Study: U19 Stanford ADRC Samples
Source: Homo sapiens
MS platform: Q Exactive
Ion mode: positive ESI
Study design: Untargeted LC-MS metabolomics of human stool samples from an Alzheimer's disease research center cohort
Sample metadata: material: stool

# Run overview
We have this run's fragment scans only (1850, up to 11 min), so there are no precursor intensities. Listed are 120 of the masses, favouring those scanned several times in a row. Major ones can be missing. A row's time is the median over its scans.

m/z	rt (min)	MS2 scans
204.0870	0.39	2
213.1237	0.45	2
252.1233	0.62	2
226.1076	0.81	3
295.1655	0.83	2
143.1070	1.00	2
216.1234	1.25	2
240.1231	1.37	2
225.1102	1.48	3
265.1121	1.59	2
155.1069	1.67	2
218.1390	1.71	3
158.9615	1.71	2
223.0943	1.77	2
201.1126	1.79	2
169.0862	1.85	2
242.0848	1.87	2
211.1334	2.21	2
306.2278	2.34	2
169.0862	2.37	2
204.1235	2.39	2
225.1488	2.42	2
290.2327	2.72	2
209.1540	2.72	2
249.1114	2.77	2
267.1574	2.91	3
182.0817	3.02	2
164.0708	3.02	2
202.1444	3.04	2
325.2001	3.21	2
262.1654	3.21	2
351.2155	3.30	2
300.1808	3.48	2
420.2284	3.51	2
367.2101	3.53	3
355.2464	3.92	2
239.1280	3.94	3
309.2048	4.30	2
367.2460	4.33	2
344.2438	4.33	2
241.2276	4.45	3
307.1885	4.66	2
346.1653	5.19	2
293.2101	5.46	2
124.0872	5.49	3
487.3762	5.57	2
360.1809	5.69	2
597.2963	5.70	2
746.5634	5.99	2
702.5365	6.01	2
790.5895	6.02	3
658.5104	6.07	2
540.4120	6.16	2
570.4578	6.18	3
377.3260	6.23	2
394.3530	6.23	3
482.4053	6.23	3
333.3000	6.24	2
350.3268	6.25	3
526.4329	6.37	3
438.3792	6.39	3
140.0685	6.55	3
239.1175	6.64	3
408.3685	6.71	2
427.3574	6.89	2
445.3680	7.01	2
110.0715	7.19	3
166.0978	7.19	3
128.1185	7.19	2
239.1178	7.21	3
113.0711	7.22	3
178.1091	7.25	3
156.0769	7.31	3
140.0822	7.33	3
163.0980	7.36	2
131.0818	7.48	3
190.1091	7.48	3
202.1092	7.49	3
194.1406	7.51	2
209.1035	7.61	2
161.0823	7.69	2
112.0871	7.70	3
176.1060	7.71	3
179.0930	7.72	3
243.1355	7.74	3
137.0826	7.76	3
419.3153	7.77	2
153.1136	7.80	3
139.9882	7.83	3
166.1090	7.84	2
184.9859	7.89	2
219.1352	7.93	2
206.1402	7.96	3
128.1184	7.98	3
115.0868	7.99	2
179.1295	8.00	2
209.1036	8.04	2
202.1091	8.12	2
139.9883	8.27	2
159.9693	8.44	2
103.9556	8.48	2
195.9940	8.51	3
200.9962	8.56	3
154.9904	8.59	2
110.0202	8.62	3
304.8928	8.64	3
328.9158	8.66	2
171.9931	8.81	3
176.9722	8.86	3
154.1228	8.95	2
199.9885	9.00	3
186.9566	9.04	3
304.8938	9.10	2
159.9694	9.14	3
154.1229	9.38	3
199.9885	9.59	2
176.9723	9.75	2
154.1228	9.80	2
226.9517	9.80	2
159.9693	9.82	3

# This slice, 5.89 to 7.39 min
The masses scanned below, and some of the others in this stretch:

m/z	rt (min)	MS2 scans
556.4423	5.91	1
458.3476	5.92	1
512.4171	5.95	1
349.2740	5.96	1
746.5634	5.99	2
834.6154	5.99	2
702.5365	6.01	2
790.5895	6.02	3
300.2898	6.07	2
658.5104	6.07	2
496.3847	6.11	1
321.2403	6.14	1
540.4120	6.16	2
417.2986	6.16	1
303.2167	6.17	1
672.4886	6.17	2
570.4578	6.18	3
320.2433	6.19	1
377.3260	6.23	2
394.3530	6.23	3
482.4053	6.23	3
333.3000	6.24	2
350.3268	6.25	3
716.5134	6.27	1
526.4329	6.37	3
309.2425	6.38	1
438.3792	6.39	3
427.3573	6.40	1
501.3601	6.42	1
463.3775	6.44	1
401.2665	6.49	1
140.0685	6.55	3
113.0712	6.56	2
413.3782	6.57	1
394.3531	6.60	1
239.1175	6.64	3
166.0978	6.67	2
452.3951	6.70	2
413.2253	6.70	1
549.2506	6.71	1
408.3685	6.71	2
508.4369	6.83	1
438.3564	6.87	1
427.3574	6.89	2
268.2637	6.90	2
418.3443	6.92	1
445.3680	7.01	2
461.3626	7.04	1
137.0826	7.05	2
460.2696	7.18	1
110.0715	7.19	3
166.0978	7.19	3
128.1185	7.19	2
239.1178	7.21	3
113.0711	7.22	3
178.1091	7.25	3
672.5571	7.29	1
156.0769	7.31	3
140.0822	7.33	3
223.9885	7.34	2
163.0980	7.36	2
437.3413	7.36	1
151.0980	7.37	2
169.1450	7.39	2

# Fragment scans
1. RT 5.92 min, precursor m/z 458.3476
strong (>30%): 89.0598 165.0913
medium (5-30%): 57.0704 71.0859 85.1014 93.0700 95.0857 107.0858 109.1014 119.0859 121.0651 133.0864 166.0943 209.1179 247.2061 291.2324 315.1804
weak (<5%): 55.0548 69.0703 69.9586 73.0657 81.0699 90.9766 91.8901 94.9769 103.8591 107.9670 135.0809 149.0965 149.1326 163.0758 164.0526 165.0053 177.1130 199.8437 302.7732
Likely formula C25H44O6 ([M+NH4]+, ion C25H48NO6+). Estimated probability 0.95.
Fragment ions:
- 57.0704 C4H9+
- 69.0703 C5H9+
- 71.0859 C5H11+
- 81.0699 C6H9+
- 85.1014 C6H13+
- 93.0700 C7H9+
- 95.0857 C7H11+
- 107.0858 C8H11+
- 109.1014 C8H13+
- 119.0859 C9H11+
- 121.0651 C8H9O+
- 165.0913 C10H13O2+
- 209.1179 C12H17O3+
- 247.2061 C17H27O+
- 315.1804 C16H27O6+
Candidates for C25H44O6 [M+NH4]+, with the chance of each:
- CCCCCCC(C)(C)c1ccc(OCCOCCOCCOCCOCCO)cc1, p=0.27
- CCCCCCCCCc1ccc(OCCOCCOCCOCCOCCO)cc1, p=0.25
- something else, p=0.48

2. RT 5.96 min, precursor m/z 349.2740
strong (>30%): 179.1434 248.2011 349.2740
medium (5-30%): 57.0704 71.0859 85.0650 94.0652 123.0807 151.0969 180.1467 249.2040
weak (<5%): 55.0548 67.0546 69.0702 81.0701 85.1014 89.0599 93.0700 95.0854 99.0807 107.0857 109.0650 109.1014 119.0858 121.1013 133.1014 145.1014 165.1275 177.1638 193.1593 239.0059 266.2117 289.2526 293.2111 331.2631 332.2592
Likely formula C22H36O3 ([M+H]+, ion C22H37O3+).

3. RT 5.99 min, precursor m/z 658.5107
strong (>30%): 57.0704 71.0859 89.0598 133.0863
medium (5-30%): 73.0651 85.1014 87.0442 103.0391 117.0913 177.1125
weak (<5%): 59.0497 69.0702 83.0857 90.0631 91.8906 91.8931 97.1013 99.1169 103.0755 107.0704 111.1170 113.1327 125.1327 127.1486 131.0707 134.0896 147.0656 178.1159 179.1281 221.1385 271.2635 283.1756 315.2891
Tentatively C13-Alcohol-10-ethoxylate, CCCCCCCCCCCCCOCCOCCOCCOCCOCCOCCOCCOCCOCCOCCO or a related isomer (C33H68O11, [M+NH4]+). Estimated probability 0.52. Class: Organooxygen compounds.
Fragment ions:
- 57.0704 C4H9+
- 69.0702 C5H9+
- 71.0859 C5H11+
- 73.0651 C4H9O+
- 85.1014 C6H13+
- 87.0442 C4H7O2+
- 89.0598 C4H9O2+
- 103.0391 C4H7O3+
- 117.0913 C6H13O2+
- 131.0707 C6H11O3+
- 133.0863 C6H13O3+
- 177.1125 C8H17O4+
Candidates for C33H68O11 [M+NH4]+, with the chance of each:
- C13-Alcohol-10-ethoxylate, CCCCCCCCCCCCCOCCOCCOCCOCCOCCOCCOCCOCCOCCOCCO, p=0.38
- CC(C)CCCCCCCCCCOCCOCCOCCOCCOCCOCCOCCOCCOCCOCCO, p=0.04
- something else, p=0.58

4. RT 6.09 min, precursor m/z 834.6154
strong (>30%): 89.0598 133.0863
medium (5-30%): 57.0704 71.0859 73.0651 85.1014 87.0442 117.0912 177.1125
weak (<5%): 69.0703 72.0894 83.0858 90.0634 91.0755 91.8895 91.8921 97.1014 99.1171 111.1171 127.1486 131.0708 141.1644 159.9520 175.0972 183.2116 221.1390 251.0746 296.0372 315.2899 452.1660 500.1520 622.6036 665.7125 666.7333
Likely formula C41H84O15 ([M+NH4]+, ion C41H88NO15+). Estimated probability 0.83. Class: Organooxygen compounds.
Fragment ions:
- 57.0704 C4H9+
- 71.0859 C5H11+
- 73.0651 C4H9O+
- 85.1014 C6H13+
- 87.0442 C4H7O2+
- 89.0598 C4H9O2+
- 117.0912 C6H13O2+
- 133.0863 C6H13O3+
- 177.1125 C8H17O4+
Candidates for C41H84O15 [M+NH4]+, with the chance of each:
- CCCCCCCCCCCCCOCCOCCOCCOCCOCCOCCOCCOCCOCCOCCOCCOCCOCCOCCO, p=0.28
- CC(C)CCCCCCCCCCOCCOCCOCCOCCOCCOCCOCCOCCOCCOCCOCCOCCOCCOCCO, p=0.06
- something else, p=0.66

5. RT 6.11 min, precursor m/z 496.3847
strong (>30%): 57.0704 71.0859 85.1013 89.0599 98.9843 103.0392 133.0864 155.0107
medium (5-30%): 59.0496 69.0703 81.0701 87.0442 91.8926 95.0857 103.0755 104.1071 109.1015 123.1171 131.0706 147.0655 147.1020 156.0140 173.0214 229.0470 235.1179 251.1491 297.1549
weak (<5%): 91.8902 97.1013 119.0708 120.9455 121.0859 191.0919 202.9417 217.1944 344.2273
Likely formula C25H50O8 ([M+NH4]+, ion C25H54NO8+). Estimated probability 0.80.
Fragment ions:
- 57.0704 C4H9+
- 59.0496 C3H7O+
- 69.0703 C5H9+
- 71.0859 C5H11+
- 81.0701 C6H9+
- 85.1013 C6H13+
- 87.0442 C4H7O2+
- 89.0599 C4H9O2+
- 95.0857 C7H11+
- 97.1013 C7H13+
- 103.0392 C4H7O3+
- 103.0755 C5H11O2+
- 109.1015 C8H13+
- 119.0708 C5H11O3+
- 121.0859 C5H13O3+
- 123.1171 C9H15+
- 131.0706 C6H11O3+
- 133.0864 C6H13O3+
- 147.0655 C6H11O4+
- 147.1020 C7H15O3+
- 191.0919 C8H15O5+
- 235.1179 C10H19O6+
- 251.1491 C11H23O6+
- 297.1549 C12H25O8+
Candidates for C25H50O8 [M+NH4]+, with the chance of each:
- CCCCCCCCCCCCCOCCOCCOCCOCCOCCOCC(=O)O, p=0.11
- CCCCCCCCCCCCCOC(=O)COCCOCCOCCOCCOCCO (in silico), p=0.07
- something else, p=0.82

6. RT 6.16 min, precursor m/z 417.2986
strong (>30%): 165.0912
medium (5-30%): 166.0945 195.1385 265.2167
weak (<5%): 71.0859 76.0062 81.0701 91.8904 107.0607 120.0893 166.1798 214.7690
Ion formula probably C26H41O4+. Estimated probability 0.56.
Fragment ions:
- 81.0701 C6H9+
- 165.0912 C10H13O2+
- 195.1385 C12H19O2+
- 265.2167 C17H29O2+

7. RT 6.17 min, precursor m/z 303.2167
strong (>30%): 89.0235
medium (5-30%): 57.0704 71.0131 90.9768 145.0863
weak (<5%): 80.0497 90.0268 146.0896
Tentatively dibutyl 2-butoxybutanedioate, CCCCOC(=O)CC(OCCCC)C(=O)OCCCC (C16H30O5, [M+H]+). Estimated probability 0.59.
Fragment ions:
- 57.0704 C4H9+
- 71.0131 C3H3O2+
- 89.0235 C3H5O3+
- 145.0863 C7H13O3+
Candidates for C16H30O5 [M+H]+, with the chance of each:
- dibutyl 2-butoxybutanedioate, CCCCOC(=O)CC(OCCCC)C(=O)OCCCC, p=0.59
- bis(2-methylpropyl) 2-(2-methylpropoxy)butanedioate, CC(C)COC(=O)CC(OCC(C)C)C(=O)OCC(C)C, p=0.09
- something else, p=0.32

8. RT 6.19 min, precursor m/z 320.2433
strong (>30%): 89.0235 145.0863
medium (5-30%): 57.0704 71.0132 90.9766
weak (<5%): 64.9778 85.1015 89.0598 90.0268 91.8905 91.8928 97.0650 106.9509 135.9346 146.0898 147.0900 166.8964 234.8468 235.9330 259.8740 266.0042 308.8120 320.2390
Appears at about the same time as scan 7, and the two masses fit one molecule, C16H30O5, as [M+H]+ there and [M+NH4]+ here. Tentatively dibutyl 2-butoxybutanedioate, CCCCOC(=O)CC(OCCCC)C(=O)OCCCC (C16H30O5, [M+NH4]+). Estimated probability 0.53.
Fragment ions:
- 57.0704 C4H9+
- 71.0132 C3H3O2+
- 89.0235 C3H5O3+
- 89.0598 C4H9O2+
- 145.0863 C7H13O3+
Candidates for C16H30O5 [M+NH4]+, with the chance of each:
- dibutyl 2-butoxybutanedioate, CCCCOC(=O)CC(OCCCC)C(=O)OCCCC, p=0.53
- bis(2-methylpropyl) 2-(2-methylpropoxy)butanedioate, CC(C)COC(=O)CC(OCC(C)C)C(=O)OCC(C)C, p=0.15
- bis(2-methylpropyl) 2-butoxybutanedioate, CCCCOC(CC(=O)OCC(C)C)C(=O)OCC(C)C, p=0.04
- something else, p=0.28

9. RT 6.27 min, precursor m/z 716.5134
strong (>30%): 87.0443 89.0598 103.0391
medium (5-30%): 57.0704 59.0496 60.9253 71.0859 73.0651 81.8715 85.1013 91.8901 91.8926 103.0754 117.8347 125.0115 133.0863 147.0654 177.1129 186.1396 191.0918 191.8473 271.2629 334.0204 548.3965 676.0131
Tentatively CCCCCCCCCCCCCOCCOCCOCCOCCOCCOCCOCCOCCOCCOCCOCC(=O)O or a related isomer (C35H70O13, [M+NH4]+). Estimated probability 0.57. Class: Carboxylic acids and derivatives.
Fragment ions:
- 57.0704 C4H9+
- 59.0496 C3H7O+
- 71.0859 C5H11+
- 73.0651 C4H9O+
- 85.1013 C6H13+
- 87.0443 C4H7O2+
- 89.0598 C4H9O2+
- 103.0391 C4H7O3+
- 103.0754 C5H11O2+
- 133.0863 C6H13O3+
- 147.0654 C6H11O4+
- 177.1129 C8H17O4+
- 191.0918 C8H15O5+
- 271.2629 C17H35O2+

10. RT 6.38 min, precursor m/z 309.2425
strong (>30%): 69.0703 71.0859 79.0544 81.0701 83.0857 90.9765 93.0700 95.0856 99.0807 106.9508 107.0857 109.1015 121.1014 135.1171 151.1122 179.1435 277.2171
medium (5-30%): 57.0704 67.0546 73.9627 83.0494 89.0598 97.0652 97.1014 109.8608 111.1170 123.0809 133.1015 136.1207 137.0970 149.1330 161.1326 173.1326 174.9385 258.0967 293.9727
A weak lead: FA 18:3;O methyl ester, C19H32O3, [M+H]+. Estimated probability 0.61.
Fragment ions:
- 57.0704 C4H9+
- 67.0546 C5H7+
- 69.0703 C5H9+
- 71.0859 C5H11+
- 79.0544 C6H7+
- 81.0701 C6H9+
- 83.0494 C5H7O+
- 83.0857 C6H11+
- 93.0700 C7H9+
- 95.0856 C7H11+
- 97.0652 C6H9O+
- 97.1014 C7H13+
- 99.0807 C6H11O+
- 107.0857 C8H11+
- 109.1015 C8H13+
- 111.1170 C8H15+
- 121.1014 C9H13+
- 123.0809 C8H11O+
- 133.1015 C10H13+
- 135.1171 C10H15+
- 137.0970 C9H13O+
- 149.1330 C11H17+
- 151.1122 C10H15O+
- 161.1326 C12H17+
- 179.1435 C12H19O+
- 277.2171 C18H29O2+

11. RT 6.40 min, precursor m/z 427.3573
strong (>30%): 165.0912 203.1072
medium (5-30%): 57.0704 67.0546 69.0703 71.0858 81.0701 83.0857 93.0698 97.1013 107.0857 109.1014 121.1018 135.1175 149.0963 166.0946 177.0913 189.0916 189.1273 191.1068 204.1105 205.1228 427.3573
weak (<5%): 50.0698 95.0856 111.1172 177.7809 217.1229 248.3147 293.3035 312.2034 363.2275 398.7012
Likely formula C29H46O2 ([M+H]+, ion C29H47O2+). Estimated probability 0.82. Class: Prenol lipids.
Fragment ions:
- 57.0704 C4H9+
- 67.0546 C5H7+
- 69.0703 C5H9+
- 71.0858 C5H11+
- 81.0701 C6H9+
- 83.0857 C6H11+
- 93.0698 C7H9+
- 95.0856 C7H11+
- 97.1013 C7H13+
- 107.0857 C8H11+
- 109.1014 C8H13+
- 121.1018 C9H13+
- 135.1175 C10H15+
- 149.0963 C10H13O+
- 165.0912 C10H13O2+
- 177.0913 C11H13O2+
- 189.0916 C12H13O2+
- 189.1273 C13H17O+
- 191.1068 C12H15O2+
- 203.1072 C13H15O2+
- 205.1228 C13H17O2+
- 217.1229 C14H17O2+
- 427.3573 precursor
Candidates for C29H46O2 [M+H]+, with the chance of each:
- CC(C)=CCCC(C)=CCCC(C)CCCC1(C)CCc2c(C)c(O)c(C)c(C)c2O1, p=0.49
- something else, p=0.51

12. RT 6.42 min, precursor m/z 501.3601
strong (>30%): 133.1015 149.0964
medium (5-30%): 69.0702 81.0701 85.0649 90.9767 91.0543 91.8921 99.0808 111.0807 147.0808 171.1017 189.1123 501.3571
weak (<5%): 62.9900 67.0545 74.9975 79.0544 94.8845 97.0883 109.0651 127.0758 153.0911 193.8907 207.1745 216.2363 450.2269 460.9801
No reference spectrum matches. Ranked ion formulas (unconfirmed): C31H49O5+ 0.26. Small ions: 171.1017 C9H15O3+, 149.0964 C10H13O+, 133.1015 C10H13+, 111.0807 C7H11O+, 99.0808 C6H11O+, 91.0543 C7H7+, 85.0649 C5H9O+, 81.0701 C6H9+, 69.0702 C5H9+.

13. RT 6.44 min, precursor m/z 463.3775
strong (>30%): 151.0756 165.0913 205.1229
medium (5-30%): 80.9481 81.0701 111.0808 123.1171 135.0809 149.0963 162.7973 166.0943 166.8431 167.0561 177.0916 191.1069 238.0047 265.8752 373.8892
Likely formula C29H50O4 ([M+H]+, ion C29H51O4+). Estimated probability 0.89. Class: Prenol lipids.
Fragment ions:
- 81.0701 C6H9+
- 111.0808 C7H11O+
- 123.1171 C9H15+
- 135.0809 C9H11O+
- 149.0963 C10H13O+
- 151.0756 C9H11O2+
- 165.0913 C10H13O2+
- 177.0916 C11H13O2+
- 191.1069 C12H15O2+
- 205.1229 C13H17O2+

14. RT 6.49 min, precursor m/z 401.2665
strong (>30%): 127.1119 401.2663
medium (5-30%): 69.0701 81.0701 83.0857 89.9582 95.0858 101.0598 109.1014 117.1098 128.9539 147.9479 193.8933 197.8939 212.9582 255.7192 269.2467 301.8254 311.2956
Ion formula probably C23H38NaO4+. This scan alone may not settle the call. Estimated probability 0.79.
Fragment ions:
- 69.0701 C5H9+
- 81.0701 C6H9+
- 83.0857 C6H11+
- 95.0858 C7H11+
- 101.0598 C5H9O2+
- 109.1014 C8H13+
- 127.1119 C8H15O+
- 401.2663 precursor
Candidates for C23H38O4 [M+Na]+, with the chance of each:
- CCCCCCCCCCCCCCCCC1=C(O)C(=O)C=C(OC)C1=O, p=0.07
- 2,5-dimethoxy-3-pentadecylcyclohexa-2,5-diene-1,4-dione, CCCCCCCCCCCCCCCC1=C(OC)C(=O)C=C(OC)C1=O, p=0.05
- something else, p=0.88

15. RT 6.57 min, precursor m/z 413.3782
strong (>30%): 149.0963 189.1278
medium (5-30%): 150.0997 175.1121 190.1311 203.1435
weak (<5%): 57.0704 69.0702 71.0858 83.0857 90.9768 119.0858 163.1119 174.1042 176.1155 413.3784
Tentatively alpha-Tocopherol, Cc1c(C)c2c(c(C)c1O)CCC(C)(CCCC(C)CCCC(C)CCCC(C)C)O2 or a related isomer (C29H50O2, [M+H-H2O]+). Estimated probability 0.61. Class: Prenol lipids.
Fragment ions:
- 119.0858 C9H11+
- 149.0963 C10H13O+
- 175.1121 C12H15O+
- 189.1278 C13H17O+
- 203.1435 C14H19O+
- 413.3784 precursor

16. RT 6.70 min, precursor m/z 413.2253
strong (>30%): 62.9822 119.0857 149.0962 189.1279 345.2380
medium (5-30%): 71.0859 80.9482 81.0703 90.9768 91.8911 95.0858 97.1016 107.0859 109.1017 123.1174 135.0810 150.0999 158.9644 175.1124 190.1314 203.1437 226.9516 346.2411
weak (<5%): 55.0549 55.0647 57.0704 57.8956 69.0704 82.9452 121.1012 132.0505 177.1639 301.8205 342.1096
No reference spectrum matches. Formula: undetermined. Small ions: 149.0962 C10H13O+, 135.0810 C9H11O+, 123.1174 C9H15+, 119.0857 C9H11+, 109.1017 C8H13+, 107.0859 C8H11+, 97.1016 C7H13+, 95.0858 C7H11+, 81.0703 C6H9+, 71.0859 C5H11+.

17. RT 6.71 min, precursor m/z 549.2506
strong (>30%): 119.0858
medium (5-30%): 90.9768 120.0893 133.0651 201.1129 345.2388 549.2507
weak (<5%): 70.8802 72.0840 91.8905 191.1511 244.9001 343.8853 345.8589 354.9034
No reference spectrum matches. Ranked ion formulas (unconfirmed): C20H41N2O15+ 0.39. Small ions: 119.0858 C9H11+.

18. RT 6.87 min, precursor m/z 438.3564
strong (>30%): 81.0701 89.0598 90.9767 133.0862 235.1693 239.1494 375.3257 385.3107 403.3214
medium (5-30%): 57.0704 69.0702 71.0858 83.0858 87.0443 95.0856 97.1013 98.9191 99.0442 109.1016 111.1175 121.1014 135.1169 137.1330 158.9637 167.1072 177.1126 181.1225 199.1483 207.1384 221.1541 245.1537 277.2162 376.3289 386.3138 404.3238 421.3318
Likely formula C26H44O4 ([M+NH4]+, ion C26H48NO4+). This scan alone may not settle the call. Estimated probability 0.79.
Fragment ions:
- 57.0704 C4H9+
- 69.0702 C5H9+
- 71.0858 C5H11+
- 81.0701 C6H9+
- 83.0858 C6H11+
- 87.0443 C4H7O2+
- 95.0856 C7H11+
- 97.1013 C7H13+
- 99.0442 C5H7O2+
- 109.1016 C8H13+
- 111.1175 C8H15+
- 121.1014 C9H13+
- 135.1169 C10H15+
- 137.1330 C10H17+
- 167.1072 C10H15O2+
- 181.1225 C11H17O2+
- 199.1483 C15H19+
- 207.1384 C13H19O2+
- 221.1541 C14H21O2+
- 235.1693 C15H23O2+
- 277.2162 C18H29O2+
- 375.3257 C25H43O2+
- 385.3107 C26H41O2+
- 403.3214 C26H43O3+
- 421.3318 C26H45O4+

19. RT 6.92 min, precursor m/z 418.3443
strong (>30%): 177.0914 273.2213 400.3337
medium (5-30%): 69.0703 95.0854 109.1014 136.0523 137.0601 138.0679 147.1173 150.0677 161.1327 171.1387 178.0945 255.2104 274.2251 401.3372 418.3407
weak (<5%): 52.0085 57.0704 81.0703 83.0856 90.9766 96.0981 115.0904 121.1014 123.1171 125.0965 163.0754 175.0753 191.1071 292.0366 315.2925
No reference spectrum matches. Ranked ion formulas (unconfirmed): C25H44N3O2+ 0.28. Neutral losses: H2O to 400.3337. Small ions: 171.1387 C10H19O2+, 161.1327 C12H17+, 147.1173 C11H15+, 137.0601 C8H9O2+, 109.1014 C8H13+, 95.0854 C7H11+, 69.0703 C5H9+.

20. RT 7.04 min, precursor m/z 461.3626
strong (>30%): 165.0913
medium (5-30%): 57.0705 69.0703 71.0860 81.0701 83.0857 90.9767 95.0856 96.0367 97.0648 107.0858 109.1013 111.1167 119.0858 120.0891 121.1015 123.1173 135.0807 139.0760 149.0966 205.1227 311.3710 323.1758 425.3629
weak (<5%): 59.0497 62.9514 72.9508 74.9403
Likely formula C29H48O4 ([M+H]+, ion C29H49O4+). Estimated probability 0.79. Class: Prenol lipids.
Fragment ions:
- 57.0705 C4H9+
- 59.0497 C3H7O+
- 69.0703 C5H9+
- 71.0860 C5H11+
- 81.0701 C6H9+
- 83.0857 C6H11+
- 95.0856 C7H11+
- 97.0648 C6H9O+
- 107.0858 C8H11+
- 109.1013 C8H13+
- 111.1167 C8H15+
- 119.0858 C9H11+
- 121.1015 C9H13+
- 123.1173 C9H15+
- 135.0807 C9H11O+
- 139.0760 C8H11O2+
- 149.0966 C10H13O+
- 165.0913 C10H13O2+
- 205.1227 C13H17O2+
Candidates for C29H48O4 [M+H]+, with the chance of each:
- 13'-carboxy-alpha-tocopherol, Cc1c(C)c2c(c(C)c1O)CCC(C)(CCCC(C)CCCC(C)CCCC(C)C(=O)O)O2, p=0.32
- something else, p=0.68

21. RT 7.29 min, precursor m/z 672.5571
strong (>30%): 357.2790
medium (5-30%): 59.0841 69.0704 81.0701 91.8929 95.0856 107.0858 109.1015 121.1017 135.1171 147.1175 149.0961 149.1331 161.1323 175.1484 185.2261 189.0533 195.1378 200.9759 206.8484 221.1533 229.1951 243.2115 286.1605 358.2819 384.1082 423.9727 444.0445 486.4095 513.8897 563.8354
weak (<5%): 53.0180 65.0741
Ion formula probably C42H74NO5+. Estimated probability 0.60.
Fragment ions:
- 69.0704 C5H9+
- 81.0701 C6H9+
- 95.0856 C7H11+
- 107.0858 C8H11+
- 109.1015 C8H13+
- 121.1017 C9H13+
- 135.1171 C10H15+
- 147.1175 C11H15+
- 149.0961 C10H13O+
- 149.1331 C11H17+
- 161.1323 C12H17+
- 175.1484 C13H19+
- 185.2261 C13H29+
- 195.1378 C12H19O2+
- 221.1533 C14H21O2+
- 229.1951 C17H25+
- 243.2115 C18H27+
- 286.1605 C21H20N+
- 357.2790 C24H37O2+

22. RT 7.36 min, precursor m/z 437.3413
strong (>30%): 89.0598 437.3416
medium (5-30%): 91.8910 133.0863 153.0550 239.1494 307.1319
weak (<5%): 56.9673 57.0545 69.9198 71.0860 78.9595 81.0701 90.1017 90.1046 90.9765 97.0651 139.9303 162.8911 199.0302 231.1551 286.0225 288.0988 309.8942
Tentatively 2-phytyl-1,4-naphthoquinone, CC(=CCC1=CC(=O)c2ccccc2C1=O)CCCC(C)CCCC(C)CCCC(C)C or a related isomer (C30H44O2, [M+H]+).

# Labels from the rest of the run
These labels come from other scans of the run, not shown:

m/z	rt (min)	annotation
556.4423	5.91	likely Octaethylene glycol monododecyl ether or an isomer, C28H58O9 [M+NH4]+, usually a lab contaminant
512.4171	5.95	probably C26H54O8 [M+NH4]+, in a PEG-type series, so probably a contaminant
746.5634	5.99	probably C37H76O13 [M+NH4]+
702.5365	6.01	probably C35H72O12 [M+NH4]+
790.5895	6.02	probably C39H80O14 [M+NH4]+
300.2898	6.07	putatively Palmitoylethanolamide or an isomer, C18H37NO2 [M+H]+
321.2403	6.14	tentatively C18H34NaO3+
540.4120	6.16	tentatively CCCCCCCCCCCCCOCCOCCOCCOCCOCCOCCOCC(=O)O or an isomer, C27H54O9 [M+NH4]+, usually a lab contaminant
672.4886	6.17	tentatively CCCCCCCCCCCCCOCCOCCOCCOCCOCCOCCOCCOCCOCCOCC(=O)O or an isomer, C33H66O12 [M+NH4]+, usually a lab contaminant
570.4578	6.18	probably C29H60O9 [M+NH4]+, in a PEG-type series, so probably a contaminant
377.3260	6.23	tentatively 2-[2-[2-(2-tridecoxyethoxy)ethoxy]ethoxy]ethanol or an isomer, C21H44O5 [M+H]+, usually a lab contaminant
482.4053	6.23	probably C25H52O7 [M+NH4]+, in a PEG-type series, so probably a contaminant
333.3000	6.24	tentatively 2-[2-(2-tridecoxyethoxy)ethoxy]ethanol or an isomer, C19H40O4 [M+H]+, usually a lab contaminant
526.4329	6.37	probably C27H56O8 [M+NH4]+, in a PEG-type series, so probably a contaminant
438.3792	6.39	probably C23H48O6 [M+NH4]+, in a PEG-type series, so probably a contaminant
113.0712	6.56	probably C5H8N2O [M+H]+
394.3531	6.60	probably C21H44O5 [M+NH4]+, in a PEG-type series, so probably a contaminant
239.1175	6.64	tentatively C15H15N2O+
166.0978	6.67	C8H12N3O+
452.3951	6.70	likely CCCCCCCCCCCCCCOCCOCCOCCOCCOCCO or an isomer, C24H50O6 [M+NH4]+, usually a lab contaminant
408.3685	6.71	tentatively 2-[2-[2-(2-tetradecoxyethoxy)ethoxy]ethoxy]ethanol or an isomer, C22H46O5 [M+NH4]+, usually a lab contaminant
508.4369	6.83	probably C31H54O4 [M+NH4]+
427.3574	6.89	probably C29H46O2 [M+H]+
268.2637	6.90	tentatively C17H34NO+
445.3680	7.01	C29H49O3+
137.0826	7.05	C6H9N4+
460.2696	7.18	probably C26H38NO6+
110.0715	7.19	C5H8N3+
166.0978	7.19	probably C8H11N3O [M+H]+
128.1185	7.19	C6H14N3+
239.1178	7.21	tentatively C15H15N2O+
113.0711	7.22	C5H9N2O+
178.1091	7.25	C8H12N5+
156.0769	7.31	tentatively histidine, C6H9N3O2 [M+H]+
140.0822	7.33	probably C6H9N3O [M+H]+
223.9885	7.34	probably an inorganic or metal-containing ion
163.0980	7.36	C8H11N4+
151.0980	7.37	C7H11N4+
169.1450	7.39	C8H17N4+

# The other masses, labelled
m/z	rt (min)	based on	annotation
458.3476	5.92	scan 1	probably C25H44O6 [M+NH4]+
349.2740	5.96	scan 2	probably C22H36O3 [M+H]+
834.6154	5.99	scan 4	probably C41H84O15 [M+NH4]+
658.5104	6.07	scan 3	tentatively C13-Alcohol-10-ethoxylate or an isomer, C33H68O11 [M+NH4]+, usually a lab contaminant
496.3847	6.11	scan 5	probably C25H50O8 [M+NH4]+, in a PEG-type series, so probably a contaminant
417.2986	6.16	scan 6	tentatively C26H41O4+
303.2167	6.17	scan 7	tentatively dibutyl 2-butoxybutanedioate, C16H30O5 [M+H]+, usually a lab contaminant
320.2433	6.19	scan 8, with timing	probably [M+NH4]+ of the molecule that gives 303.2167 (tentatively dibutyl 2-butoxybutanedioate), usually a lab contaminant
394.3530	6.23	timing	probably [M+NH4]+ of the molecule that gives 377.3260 (C21H44O5), usually a lab contaminant
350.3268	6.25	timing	probably [M+NH4]+ of the molecule that gives 333.3000 (tentatively 2-[2-(2-tridecoxyethoxy)ethoxy]ethanol or an isomer), usually a lab contaminant
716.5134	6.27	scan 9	tentatively CCCCCCCCCCCCCOCCOCCOCCOCCOCCOCCOCCOCCOCCOCCOCC(=O)O or an isomer, C35H70O13 [M+NH4]+, usually a lab contaminant
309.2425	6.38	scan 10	tentatively FA 18:3;O methyl ester, C19H32O3 [M+H]+
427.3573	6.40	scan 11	probably C29H46O2 [M+H]+
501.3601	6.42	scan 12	unknown
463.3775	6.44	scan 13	probably C29H50O4 [M+H]+
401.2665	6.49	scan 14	tentatively C23H38NaO4+
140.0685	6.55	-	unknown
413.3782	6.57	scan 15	tentatively alpha-Tocopherol or an isomer, C29H50O2 [M+H-H2O]+
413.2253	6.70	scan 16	unknown
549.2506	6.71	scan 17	unknown
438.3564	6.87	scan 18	probably C26H44O4 [M+NH4]+
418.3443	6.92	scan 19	unknown
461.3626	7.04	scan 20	probably C29H48O4 [M+H]+
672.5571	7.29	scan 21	tentatively C42H74NO5+
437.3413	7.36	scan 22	tentatively 2-phytyl-1,4-naphthoquinone or an isomer, C30H44O2 [M+H]+

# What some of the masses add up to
- At 6.17 min, 2 masses probably come from one molecule, tentatively dibutyl 2-butoxybutanedioate (C16H30O5), usually a lab contaminant: 303.2167 [M+H]+ and 320.2433 [M+NH4]+.
- At 6.23 min, 2 masses probably come from one molecule, tentatively 2-[2-[2-(2-tridecoxyethoxy)ethoxy]ethoxy]ethanol or an isomer (C21H44O5), usually a lab contaminant: 377.3260 [M+H]+ and 394.3530 [M+NH4]+.
- At 6.24 min, 2 masses probably come from one molecule, tentatively 2-[2-(2-tridecoxyethoxy)ethoxy]ethanol or an isomer (C19H40O4), usually a lab contaminant: 333.3000 [M+H]+ and 350.3268 [M+NH4]+.